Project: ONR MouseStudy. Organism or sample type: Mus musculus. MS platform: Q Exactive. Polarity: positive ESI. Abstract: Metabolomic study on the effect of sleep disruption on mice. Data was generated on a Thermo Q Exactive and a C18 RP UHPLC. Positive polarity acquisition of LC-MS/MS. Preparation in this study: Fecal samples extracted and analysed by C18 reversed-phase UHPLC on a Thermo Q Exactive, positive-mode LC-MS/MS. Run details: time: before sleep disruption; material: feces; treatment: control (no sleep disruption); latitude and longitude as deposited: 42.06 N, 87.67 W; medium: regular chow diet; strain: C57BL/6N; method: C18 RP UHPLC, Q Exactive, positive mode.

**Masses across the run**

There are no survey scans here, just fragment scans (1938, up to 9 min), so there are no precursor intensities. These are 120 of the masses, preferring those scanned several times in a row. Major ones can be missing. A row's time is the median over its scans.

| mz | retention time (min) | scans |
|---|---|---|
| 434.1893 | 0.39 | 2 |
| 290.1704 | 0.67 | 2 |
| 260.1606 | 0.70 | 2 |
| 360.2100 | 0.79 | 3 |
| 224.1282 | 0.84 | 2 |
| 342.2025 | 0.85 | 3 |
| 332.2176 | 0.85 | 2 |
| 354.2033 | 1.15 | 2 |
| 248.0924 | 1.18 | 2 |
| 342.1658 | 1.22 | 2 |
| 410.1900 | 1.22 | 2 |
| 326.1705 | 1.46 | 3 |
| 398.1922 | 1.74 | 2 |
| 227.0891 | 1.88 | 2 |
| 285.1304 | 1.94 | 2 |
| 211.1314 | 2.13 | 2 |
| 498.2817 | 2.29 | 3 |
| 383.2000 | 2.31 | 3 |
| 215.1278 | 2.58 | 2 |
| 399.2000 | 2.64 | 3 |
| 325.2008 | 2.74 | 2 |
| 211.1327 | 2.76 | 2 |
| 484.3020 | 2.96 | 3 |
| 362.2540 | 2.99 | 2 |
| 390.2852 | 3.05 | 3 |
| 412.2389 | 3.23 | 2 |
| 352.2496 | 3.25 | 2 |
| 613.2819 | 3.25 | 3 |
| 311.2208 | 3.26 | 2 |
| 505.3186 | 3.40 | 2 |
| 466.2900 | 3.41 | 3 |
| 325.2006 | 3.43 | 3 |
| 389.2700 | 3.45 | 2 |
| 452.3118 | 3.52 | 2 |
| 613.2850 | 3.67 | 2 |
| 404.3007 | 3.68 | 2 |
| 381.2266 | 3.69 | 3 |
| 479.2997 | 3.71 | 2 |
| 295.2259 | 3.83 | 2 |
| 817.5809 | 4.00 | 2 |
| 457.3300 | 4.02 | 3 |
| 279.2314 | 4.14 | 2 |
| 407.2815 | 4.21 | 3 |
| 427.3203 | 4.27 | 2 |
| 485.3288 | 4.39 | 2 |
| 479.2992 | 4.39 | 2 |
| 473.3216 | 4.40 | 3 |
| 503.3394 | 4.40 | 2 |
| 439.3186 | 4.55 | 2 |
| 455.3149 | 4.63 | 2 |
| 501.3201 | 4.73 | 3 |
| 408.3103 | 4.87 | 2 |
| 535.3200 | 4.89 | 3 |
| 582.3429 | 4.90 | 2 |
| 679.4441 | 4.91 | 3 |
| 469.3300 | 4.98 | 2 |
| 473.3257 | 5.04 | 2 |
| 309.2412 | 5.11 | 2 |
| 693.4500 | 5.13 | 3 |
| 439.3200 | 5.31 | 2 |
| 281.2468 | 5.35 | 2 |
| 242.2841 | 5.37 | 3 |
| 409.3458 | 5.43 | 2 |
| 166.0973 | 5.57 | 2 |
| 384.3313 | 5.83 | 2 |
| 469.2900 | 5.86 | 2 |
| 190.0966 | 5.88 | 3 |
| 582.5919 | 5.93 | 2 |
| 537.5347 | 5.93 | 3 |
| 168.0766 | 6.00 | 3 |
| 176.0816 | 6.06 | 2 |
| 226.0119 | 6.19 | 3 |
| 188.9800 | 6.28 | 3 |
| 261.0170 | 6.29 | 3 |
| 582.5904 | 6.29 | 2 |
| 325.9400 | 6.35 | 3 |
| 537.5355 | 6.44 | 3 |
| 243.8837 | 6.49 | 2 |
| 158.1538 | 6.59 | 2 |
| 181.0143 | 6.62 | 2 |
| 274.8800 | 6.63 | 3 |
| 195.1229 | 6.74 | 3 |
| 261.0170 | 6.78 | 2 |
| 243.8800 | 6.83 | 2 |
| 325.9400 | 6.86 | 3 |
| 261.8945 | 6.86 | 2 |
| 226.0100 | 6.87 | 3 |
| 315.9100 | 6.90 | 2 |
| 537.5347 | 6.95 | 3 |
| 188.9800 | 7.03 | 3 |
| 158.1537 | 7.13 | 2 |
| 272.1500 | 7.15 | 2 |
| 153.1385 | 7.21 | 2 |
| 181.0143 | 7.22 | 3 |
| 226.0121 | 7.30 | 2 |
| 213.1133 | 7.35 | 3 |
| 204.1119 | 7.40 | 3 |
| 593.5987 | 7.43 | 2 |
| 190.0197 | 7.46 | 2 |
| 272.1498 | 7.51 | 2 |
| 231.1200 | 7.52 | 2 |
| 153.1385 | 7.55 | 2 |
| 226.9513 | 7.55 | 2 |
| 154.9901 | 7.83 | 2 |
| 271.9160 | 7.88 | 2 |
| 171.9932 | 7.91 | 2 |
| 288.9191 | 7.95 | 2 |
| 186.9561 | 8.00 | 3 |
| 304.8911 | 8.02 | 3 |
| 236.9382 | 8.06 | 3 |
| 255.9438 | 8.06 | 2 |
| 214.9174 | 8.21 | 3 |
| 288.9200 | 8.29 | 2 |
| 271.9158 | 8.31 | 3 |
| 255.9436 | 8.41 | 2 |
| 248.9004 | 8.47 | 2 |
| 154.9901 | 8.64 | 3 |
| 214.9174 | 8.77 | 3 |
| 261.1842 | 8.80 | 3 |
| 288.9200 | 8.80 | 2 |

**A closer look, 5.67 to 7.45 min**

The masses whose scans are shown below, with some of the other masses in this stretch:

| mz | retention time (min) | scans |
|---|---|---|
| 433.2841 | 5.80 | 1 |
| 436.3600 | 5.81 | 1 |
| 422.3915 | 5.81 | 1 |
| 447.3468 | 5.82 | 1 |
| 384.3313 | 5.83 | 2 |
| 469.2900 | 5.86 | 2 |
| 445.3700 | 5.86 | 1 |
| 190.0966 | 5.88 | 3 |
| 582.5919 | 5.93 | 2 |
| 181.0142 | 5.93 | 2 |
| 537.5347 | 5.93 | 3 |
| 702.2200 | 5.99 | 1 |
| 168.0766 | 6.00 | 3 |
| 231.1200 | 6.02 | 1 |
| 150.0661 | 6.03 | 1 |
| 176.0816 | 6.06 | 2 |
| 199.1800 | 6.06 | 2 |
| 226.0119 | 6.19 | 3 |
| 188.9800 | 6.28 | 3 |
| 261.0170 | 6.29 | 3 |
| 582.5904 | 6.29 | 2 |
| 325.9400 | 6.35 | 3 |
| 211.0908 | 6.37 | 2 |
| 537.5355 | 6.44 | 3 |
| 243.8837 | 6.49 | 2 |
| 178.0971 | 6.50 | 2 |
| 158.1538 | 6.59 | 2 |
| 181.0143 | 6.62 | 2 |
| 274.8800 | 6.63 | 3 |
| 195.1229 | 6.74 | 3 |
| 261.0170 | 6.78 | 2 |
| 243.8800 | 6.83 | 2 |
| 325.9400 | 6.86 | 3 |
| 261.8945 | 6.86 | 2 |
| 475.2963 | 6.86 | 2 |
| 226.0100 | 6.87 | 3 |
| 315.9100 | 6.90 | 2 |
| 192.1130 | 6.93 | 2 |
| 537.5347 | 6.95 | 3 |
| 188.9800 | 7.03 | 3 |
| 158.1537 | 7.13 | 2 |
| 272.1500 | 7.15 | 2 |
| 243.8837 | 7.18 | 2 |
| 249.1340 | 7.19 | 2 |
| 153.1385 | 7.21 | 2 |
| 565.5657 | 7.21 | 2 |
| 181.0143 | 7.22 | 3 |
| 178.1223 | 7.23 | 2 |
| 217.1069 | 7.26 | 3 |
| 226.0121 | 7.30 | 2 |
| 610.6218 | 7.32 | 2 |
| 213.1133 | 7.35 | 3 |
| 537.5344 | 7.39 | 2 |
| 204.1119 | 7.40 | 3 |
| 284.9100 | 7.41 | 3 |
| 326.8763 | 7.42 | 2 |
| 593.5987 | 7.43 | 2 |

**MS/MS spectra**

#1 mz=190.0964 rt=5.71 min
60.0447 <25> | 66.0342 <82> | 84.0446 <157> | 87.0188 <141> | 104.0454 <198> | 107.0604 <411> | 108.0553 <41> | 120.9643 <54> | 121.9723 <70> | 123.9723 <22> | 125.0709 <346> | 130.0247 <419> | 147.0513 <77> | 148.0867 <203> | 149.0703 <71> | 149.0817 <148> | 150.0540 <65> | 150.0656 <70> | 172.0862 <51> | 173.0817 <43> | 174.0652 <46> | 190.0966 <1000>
C10H12N3O+; most likely C10H11N3O as [M+H]+. No structure assigned. A better scan would help confirm this.
Assigned peaks:
190.0966 precursor
174.0652 C9H8N3O+ loss of CH4
172.0862 C10H10N3+ loss of H2O
150.0656 C7H8N3O+ loss of C3H4
149.0703 C8H9N2O+ loss of C2H3N
148.0867 C8H10N3+ loss of C2H2O
125.0709 C6H9N2O+ loss of C4H3N
108.0553 C5H6N3+ loss of C5H6O
107.0604 C6H7N2+ loss of C4H5NO
84.0446 C4H6NO+
66.0342 C4H4N+
60.0447 C2H6NO+
Candidates for C10H11N3O [M+H]+, with the chance of each:
Cc1cc(C)n2c(=O)cc(C)nc2n1 (in silico), p=0.16
other, p=0.84

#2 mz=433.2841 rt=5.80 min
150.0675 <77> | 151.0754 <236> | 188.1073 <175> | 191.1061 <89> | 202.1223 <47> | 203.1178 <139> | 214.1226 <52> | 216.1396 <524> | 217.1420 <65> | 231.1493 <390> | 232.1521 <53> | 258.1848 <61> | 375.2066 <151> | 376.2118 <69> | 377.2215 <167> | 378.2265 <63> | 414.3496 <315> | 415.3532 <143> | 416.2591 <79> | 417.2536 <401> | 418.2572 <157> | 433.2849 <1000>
Tentative composition C28H37N2O2+. This spectrum alone may not be enough to confirm it.
Assigned peaks:
433.2849 precursor
417.2536 C27H33N2O2+ loss of CH4
416.2591 C28H34NO2+ loss of NH3
377.2215 C24H29N2O2+ loss of C4H8
375.2066 C24H27N2O2+ loss of C4H10
258.1848 C17H24NO+
231.1493 C14H19N2O+
216.1396 C14H18NO+
214.1226 C14H16NO+
203.1178 C12H15N2O+
202.1223 C13H16NO+
191.1061 C12H15O2+
188.1073 C12H14NO+
151.0754 C9H11O2+
150.0675 C9H10O2+•
Candidates for C28H36N2O2 [M+H]+, with the chance of each:
CCOc1ccc2c(c1)C(C)=CC(C)(C)N2c1cc(OCC)cc2c1NC(C)(C)C=C2C, p=0.42
other, p=0.58

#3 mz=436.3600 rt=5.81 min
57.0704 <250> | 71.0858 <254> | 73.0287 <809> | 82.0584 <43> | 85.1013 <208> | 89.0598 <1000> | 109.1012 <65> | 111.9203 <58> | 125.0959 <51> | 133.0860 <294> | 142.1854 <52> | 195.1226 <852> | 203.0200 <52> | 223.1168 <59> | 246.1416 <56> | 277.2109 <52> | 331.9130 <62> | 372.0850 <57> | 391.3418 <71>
C23H50NO6+; most likely C23H46O6 as [M+NH4]+. No structure assigned. Class: Carboxylic acids and derivatives.
Assigned peaks:
391.3418 C22H47O5+ loss of CH3NO
223.1168 C9H19O6+
195.1226 C8H19O5+
125.0959 C8H13O+
109.1012 C8H13+
85.1013 C6H13+
73.0287 C3H5O2+
71.0858 C5H11+
57.0704 C4H9+
Candidates for C23H46O6 [M+NH4]+, with the chance of each:
CCCCCCCCCCCCCCOCCOCCOCCOCCOC=O (in silico), p=0.21
other, p=0.79

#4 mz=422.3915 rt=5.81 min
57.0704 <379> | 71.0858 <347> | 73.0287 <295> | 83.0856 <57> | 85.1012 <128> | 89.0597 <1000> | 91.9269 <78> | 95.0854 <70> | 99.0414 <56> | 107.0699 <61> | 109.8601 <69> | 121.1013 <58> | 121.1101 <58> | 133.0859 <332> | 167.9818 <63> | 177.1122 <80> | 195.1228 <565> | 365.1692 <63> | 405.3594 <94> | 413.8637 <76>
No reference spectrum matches. Formula: undetermined. By mass alone: 107.0699 C4H11O3+, 95.0854 C7H11+, 89.0597 C4H9O2+, 85.1012 C6H13+, 83.0856 C6H11+, 73.0287 C3H5O2+, 71.0858 C5H11+, 57.0704 C4H9+.

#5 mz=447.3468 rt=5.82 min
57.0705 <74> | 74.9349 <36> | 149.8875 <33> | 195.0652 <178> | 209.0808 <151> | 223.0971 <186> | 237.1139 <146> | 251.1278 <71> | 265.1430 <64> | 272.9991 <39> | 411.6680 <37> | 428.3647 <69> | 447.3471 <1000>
Tentative composition C28H47O4+. A better scan would help confirm this.
Assigned peaks:
447.3471 precursor
265.1430 C15H21O4+
251.1278 C14H19O4+
223.0971 C12H15O4+
209.0808 C11H13O4+
195.0652 C10H11O4+
57.0705 C4H9+

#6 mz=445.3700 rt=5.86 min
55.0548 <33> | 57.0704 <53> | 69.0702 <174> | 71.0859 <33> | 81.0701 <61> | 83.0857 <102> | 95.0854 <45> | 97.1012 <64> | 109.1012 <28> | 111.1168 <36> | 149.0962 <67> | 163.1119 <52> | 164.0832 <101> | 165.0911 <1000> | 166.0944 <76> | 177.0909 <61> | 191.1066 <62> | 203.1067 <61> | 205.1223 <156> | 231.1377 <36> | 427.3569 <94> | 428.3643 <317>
C29H49O3+; most likely C29H48O3 as [M+H]+. No structure assigned.
Assigned peaks:
428.3643 C29H48O2+•
427.3569 C29H47O2+ loss of H2O
205.1223 C13H17O2+
203.1067 C13H15O2+
191.1066 C12H15O2+
177.0909 C11H13O2+
165.0911 C10H13O2+
164.0832 C10H12O2+•
163.1119 C11H15O+
149.0962 C10H13O+
97.1012 C7H13+
95.0854 C7H11+
83.0857 C6H11+
81.0701 C6H9+
69.0702 C5H9+
57.0704 C4H9+
Candidates for C29H48O3 [M+H]+, with the chance of each:
Cc1c(C)c2c(c(C)c1O)CC(=O)C(C)(CCCC(C)CCCC(C)CCCC(C)C)O2, p=0.17
Cc1c(C)c2c(c(C)c1O)CCC(C)(CCCC(C)CCCC(C)CCCC1(C)CO1)O2 (in silico), p=0.06
other, p=0.77

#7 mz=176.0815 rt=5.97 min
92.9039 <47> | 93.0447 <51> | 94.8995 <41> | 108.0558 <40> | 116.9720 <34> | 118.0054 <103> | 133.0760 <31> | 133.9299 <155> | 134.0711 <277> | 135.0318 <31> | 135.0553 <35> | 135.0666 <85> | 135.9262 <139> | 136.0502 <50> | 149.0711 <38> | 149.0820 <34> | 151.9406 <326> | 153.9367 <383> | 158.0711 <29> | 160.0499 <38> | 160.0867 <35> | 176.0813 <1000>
The ion is C9H10N3O+. Another ion of the same compound would help confirm this.

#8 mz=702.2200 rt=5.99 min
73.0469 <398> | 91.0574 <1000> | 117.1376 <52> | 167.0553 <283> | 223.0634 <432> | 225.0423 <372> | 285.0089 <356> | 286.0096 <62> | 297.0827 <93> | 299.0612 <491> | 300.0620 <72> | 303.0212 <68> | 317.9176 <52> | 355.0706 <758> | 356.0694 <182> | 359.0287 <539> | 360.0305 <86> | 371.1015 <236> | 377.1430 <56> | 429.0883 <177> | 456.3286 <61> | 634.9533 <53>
Likely siloxane background ion.

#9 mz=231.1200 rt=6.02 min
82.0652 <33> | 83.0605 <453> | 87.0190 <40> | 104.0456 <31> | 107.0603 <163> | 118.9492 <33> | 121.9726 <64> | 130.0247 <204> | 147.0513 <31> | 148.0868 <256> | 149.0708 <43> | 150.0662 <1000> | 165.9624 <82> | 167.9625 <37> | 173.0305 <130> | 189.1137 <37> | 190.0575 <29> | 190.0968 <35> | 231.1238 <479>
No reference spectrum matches. Formula: undetermined. By mass alone: 107.0603 C6H7N2+, 83.0605 C4H7N2+.

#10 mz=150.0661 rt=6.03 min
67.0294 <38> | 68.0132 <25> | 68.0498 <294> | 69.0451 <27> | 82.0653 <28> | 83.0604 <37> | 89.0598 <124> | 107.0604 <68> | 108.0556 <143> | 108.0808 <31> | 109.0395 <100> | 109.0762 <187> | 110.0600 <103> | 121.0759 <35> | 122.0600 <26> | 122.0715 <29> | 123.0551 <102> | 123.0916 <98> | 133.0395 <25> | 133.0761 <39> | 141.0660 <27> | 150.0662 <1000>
Tentative composition C7H8N3O+.
Assigned peaks:
150.0662 precursor
133.0395 C7H5N2O+ loss of NH3
123.0551 C6H7N2O+ loss of HCN
122.0715 C6H8N3+ loss of CO
110.0600 C6H8NO+ loss of CN2
109.0395 C5H5N2O+ loss of C2H3N
108.0556 C5H6N3+ loss of C2H2O
107.0604 C6H7N2+ loss of HNCO
83.0604 C4H7N2+ loss of C3HNO
82.0653 C5H8N+ loss of C2N2O
69.0451 C3H5N2+ loss of C4H3NO
68.0498 C4H6N+ loss of C3H2N2O
68.0132 C3H2NO+ loss of C4H6N2
67.0294 C3H3N2+ loss of C4H5NO

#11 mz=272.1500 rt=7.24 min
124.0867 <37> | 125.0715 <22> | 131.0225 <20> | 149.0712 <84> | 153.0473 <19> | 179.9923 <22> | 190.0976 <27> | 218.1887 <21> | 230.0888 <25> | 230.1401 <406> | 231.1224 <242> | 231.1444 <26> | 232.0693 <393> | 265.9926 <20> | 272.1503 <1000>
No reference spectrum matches. Formula: undetermined. Neutral losses: C2H2O to 230.1401. By mass alone: 125.0715 C6H9N2O+, 124.0867 C6H10N3+.

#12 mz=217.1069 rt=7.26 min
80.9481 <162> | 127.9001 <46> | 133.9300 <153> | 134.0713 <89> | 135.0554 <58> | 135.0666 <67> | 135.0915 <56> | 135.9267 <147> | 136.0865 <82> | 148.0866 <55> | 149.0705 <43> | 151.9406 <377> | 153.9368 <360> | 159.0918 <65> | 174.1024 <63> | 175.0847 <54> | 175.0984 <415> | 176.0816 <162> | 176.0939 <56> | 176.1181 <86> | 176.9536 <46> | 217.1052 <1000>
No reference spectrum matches. Formula: undetermined. Neutral losses: HNCO to 174.1024. By mass alone: 159.0918 C10H11N2+, 148.0866 C8H10N3+, 136.0865 C7H10N3+, 135.0915 C8H11N2+.

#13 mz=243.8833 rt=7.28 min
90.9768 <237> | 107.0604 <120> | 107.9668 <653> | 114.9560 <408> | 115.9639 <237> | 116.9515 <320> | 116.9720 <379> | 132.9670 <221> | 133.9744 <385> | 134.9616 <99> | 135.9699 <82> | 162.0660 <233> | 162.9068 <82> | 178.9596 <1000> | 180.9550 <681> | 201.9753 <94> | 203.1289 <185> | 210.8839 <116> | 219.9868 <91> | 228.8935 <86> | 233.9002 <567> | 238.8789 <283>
Likely inorganic or metal-containing ion.

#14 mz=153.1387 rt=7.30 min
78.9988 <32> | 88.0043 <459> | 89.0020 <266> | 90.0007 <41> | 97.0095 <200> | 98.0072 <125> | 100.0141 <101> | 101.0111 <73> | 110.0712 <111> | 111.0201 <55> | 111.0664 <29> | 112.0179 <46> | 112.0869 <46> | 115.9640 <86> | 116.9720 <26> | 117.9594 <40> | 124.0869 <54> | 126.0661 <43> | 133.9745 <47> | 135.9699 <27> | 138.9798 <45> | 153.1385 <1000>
Tentative composition C9H17N2+. This spectrum alone may not be enough to confirm it. Some main peaks are unassigned, so the spectrum may be mixed.

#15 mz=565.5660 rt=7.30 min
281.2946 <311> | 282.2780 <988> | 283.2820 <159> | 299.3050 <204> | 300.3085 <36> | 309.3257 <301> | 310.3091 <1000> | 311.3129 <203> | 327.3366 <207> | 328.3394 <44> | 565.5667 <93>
[M+H]+ of C36H72N2O2; probably N-[2-(hexadecanoylamino)ethyl]octadecanamide, CCCCCCCCCCCCCCCCCC(=O)NCCNC(=O)CCCCCCCCCCCCCCC or a near isomer. Class: Fatty Acyls.
Assigned peaks:
565.5667 precursor
327.3366 C20H43N2O+
310.3091 C20H40NO+
309.3257 C20H41N2+
299.3050 C18H39N2O+
282.2780 C18H36NO+
281.2946 C18H37N2+

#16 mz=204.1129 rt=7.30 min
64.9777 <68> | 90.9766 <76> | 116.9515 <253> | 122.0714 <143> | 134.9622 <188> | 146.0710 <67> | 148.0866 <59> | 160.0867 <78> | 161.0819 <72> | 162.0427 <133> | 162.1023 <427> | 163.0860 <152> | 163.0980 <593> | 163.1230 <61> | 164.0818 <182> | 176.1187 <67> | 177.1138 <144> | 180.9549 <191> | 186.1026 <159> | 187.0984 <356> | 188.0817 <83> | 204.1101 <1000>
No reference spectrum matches. Formula: undetermined. Neutral losses: H2O to 186.1026, CO to 176.1187, C2H2O to 162.1023. By mass alone: 162.1023 C9H12N3+, 160.0867 C9H10N3+, 148.0866 C8H10N3+, 146.0710 C8H8N3+.

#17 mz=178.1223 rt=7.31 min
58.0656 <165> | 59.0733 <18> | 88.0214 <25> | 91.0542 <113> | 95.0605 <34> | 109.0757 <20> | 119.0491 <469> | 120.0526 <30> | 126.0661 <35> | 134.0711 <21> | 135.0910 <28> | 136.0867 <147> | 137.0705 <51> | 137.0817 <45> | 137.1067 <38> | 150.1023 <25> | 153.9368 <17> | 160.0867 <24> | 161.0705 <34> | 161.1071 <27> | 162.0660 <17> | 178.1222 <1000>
Tentative composition C11H16NO+. This spectrum alone may not be enough to confirm it.
Assigned peaks:
178.1222 precursor
119.0491 C8H7O+ loss of C3H9N
91.0542 C7H7+ loss of C4H9NO
58.0656 C3H8N+

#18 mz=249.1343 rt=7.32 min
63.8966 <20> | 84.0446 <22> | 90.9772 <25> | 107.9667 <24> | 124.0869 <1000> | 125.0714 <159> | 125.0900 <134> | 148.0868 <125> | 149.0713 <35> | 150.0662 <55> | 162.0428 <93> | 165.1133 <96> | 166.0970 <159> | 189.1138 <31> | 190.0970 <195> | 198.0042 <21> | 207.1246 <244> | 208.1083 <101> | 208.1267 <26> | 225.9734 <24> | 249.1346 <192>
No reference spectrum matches. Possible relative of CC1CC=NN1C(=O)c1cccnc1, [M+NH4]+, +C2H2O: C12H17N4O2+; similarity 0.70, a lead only. Tentative formulas, best first: C12H17N4O2+ 0.54. Assuming C12H17N4O2+: peaks explained: 208.1083 C10H14N3O2+, 207.1246 C10H15N4O+, 190.0970 C10H12N3O+, 166.0970 C8H12N3O+, 165.1133 C8H13N4+, 150.0662 C7H8N3O+, 148.0868 C8H10N3+, 125.0714 C6H9N2O+, 124.0869 C6H10N3+. Neutral losses: C2H2O to 207.1246.

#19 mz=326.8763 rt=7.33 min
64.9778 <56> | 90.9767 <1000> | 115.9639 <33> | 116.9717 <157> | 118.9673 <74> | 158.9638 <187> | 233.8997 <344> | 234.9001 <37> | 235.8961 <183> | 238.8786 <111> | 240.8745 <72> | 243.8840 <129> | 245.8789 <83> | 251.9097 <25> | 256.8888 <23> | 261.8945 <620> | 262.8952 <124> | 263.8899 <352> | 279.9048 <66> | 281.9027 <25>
Likely inorganic or metal-containing ion.

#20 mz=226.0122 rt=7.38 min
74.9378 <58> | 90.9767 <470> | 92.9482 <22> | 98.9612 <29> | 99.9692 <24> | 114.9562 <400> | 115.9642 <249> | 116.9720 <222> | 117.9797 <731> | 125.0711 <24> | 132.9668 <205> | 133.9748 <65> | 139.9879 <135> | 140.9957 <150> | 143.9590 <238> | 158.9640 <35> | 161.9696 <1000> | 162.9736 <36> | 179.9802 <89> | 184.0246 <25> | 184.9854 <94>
Likely inorganic or metal-containing ion.

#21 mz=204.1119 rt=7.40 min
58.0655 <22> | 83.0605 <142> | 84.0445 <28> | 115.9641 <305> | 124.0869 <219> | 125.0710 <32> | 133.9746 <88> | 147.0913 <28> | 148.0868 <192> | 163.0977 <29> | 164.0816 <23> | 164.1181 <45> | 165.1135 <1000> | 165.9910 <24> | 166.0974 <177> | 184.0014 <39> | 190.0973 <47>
Tentative composition C11H14N3O+. A better scan would help confirm this. Some main peaks are unassigned, so the spectrum may be mixed.

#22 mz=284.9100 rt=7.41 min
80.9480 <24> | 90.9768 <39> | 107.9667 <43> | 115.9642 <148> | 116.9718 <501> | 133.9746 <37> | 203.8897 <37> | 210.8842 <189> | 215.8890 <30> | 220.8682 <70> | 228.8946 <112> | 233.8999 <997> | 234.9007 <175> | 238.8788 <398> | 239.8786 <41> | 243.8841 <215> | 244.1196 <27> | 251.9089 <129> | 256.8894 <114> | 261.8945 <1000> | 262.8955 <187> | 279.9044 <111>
Likely inorganic or metal-containing ion.

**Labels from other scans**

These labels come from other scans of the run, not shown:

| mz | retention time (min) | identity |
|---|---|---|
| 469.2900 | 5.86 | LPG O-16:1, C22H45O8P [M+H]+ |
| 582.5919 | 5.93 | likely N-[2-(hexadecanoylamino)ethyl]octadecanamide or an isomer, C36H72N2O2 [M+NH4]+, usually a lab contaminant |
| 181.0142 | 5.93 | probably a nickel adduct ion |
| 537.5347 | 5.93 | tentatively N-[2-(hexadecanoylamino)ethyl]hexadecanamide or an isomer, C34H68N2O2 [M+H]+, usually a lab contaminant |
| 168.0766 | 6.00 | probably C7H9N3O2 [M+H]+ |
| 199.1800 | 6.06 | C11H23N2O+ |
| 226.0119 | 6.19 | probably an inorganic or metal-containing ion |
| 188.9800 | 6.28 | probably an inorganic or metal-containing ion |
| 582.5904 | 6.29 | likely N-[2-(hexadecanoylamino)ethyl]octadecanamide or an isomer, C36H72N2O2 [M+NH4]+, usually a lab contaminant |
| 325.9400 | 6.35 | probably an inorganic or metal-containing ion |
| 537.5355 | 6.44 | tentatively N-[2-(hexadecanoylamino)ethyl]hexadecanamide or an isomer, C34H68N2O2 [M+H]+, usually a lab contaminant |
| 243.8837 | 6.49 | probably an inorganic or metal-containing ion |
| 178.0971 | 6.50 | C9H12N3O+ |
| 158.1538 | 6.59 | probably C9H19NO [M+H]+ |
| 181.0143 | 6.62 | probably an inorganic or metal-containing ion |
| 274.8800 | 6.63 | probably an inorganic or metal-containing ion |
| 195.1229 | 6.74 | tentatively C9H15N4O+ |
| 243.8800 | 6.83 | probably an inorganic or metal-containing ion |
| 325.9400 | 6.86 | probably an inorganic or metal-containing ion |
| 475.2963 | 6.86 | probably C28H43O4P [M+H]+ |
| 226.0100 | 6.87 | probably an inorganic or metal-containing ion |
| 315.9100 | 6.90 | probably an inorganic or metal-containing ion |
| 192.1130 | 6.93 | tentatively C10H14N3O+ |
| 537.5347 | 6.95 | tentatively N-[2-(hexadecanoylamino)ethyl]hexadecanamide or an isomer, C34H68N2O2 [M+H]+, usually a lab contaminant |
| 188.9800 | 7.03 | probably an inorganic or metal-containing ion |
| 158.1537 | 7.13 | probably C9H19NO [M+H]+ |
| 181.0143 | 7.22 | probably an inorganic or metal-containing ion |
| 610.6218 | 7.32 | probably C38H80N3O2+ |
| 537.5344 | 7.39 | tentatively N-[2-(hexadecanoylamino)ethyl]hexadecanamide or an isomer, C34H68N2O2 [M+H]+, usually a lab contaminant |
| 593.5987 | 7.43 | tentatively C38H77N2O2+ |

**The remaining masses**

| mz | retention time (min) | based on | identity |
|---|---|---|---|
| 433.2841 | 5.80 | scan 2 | tentatively C28H37N2O2+ |
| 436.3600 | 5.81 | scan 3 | probably C23H46O6 [M+NH4]+ |
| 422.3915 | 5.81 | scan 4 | unknown |
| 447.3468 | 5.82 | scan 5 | tentatively C28H47O4+ |
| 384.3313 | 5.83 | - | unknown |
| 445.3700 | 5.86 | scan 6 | probably C29H48O3 [M+H]+ |
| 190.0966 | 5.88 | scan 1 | probably C10H11N3O [M+H]+ |
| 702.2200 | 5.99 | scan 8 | probably a siloxane background ion |
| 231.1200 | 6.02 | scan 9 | unknown |
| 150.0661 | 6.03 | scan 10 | tentatively C7H8N3O+ |
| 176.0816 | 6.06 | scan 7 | probably C9H10N3O+ |
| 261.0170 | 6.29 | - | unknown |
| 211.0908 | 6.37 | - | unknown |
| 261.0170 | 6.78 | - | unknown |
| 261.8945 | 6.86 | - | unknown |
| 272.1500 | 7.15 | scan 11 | unknown |
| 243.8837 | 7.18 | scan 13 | probably an inorganic or metal-containing ion |
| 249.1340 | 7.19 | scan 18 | unknown |
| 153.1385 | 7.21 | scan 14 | tentatively C9H17N2+ (the spectrum may be mixed) |
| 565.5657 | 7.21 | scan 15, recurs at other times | likely N-[2-(hexadecanoylamino)ethyl]octadecanamide or an isomer, C36H72N2O2 [M+H]+, usually a lab contaminant (perhaps background, or a peak's tail) |
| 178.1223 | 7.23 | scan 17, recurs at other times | tentatively C11H16NO+ (perhaps background, or a peak's tail) |
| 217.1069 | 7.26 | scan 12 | unknown |
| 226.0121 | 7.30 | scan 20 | probably an inorganic or metal-containing ion |
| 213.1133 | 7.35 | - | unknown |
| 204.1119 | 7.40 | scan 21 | tentatively C11H14N3O+ (the spectrum may be mixed) |
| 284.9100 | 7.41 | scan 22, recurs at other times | probably an inorganic or metal-containing ion (perhaps background, or a peak's tail) |
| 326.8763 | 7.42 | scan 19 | probably an inorganic or metal-containing ion |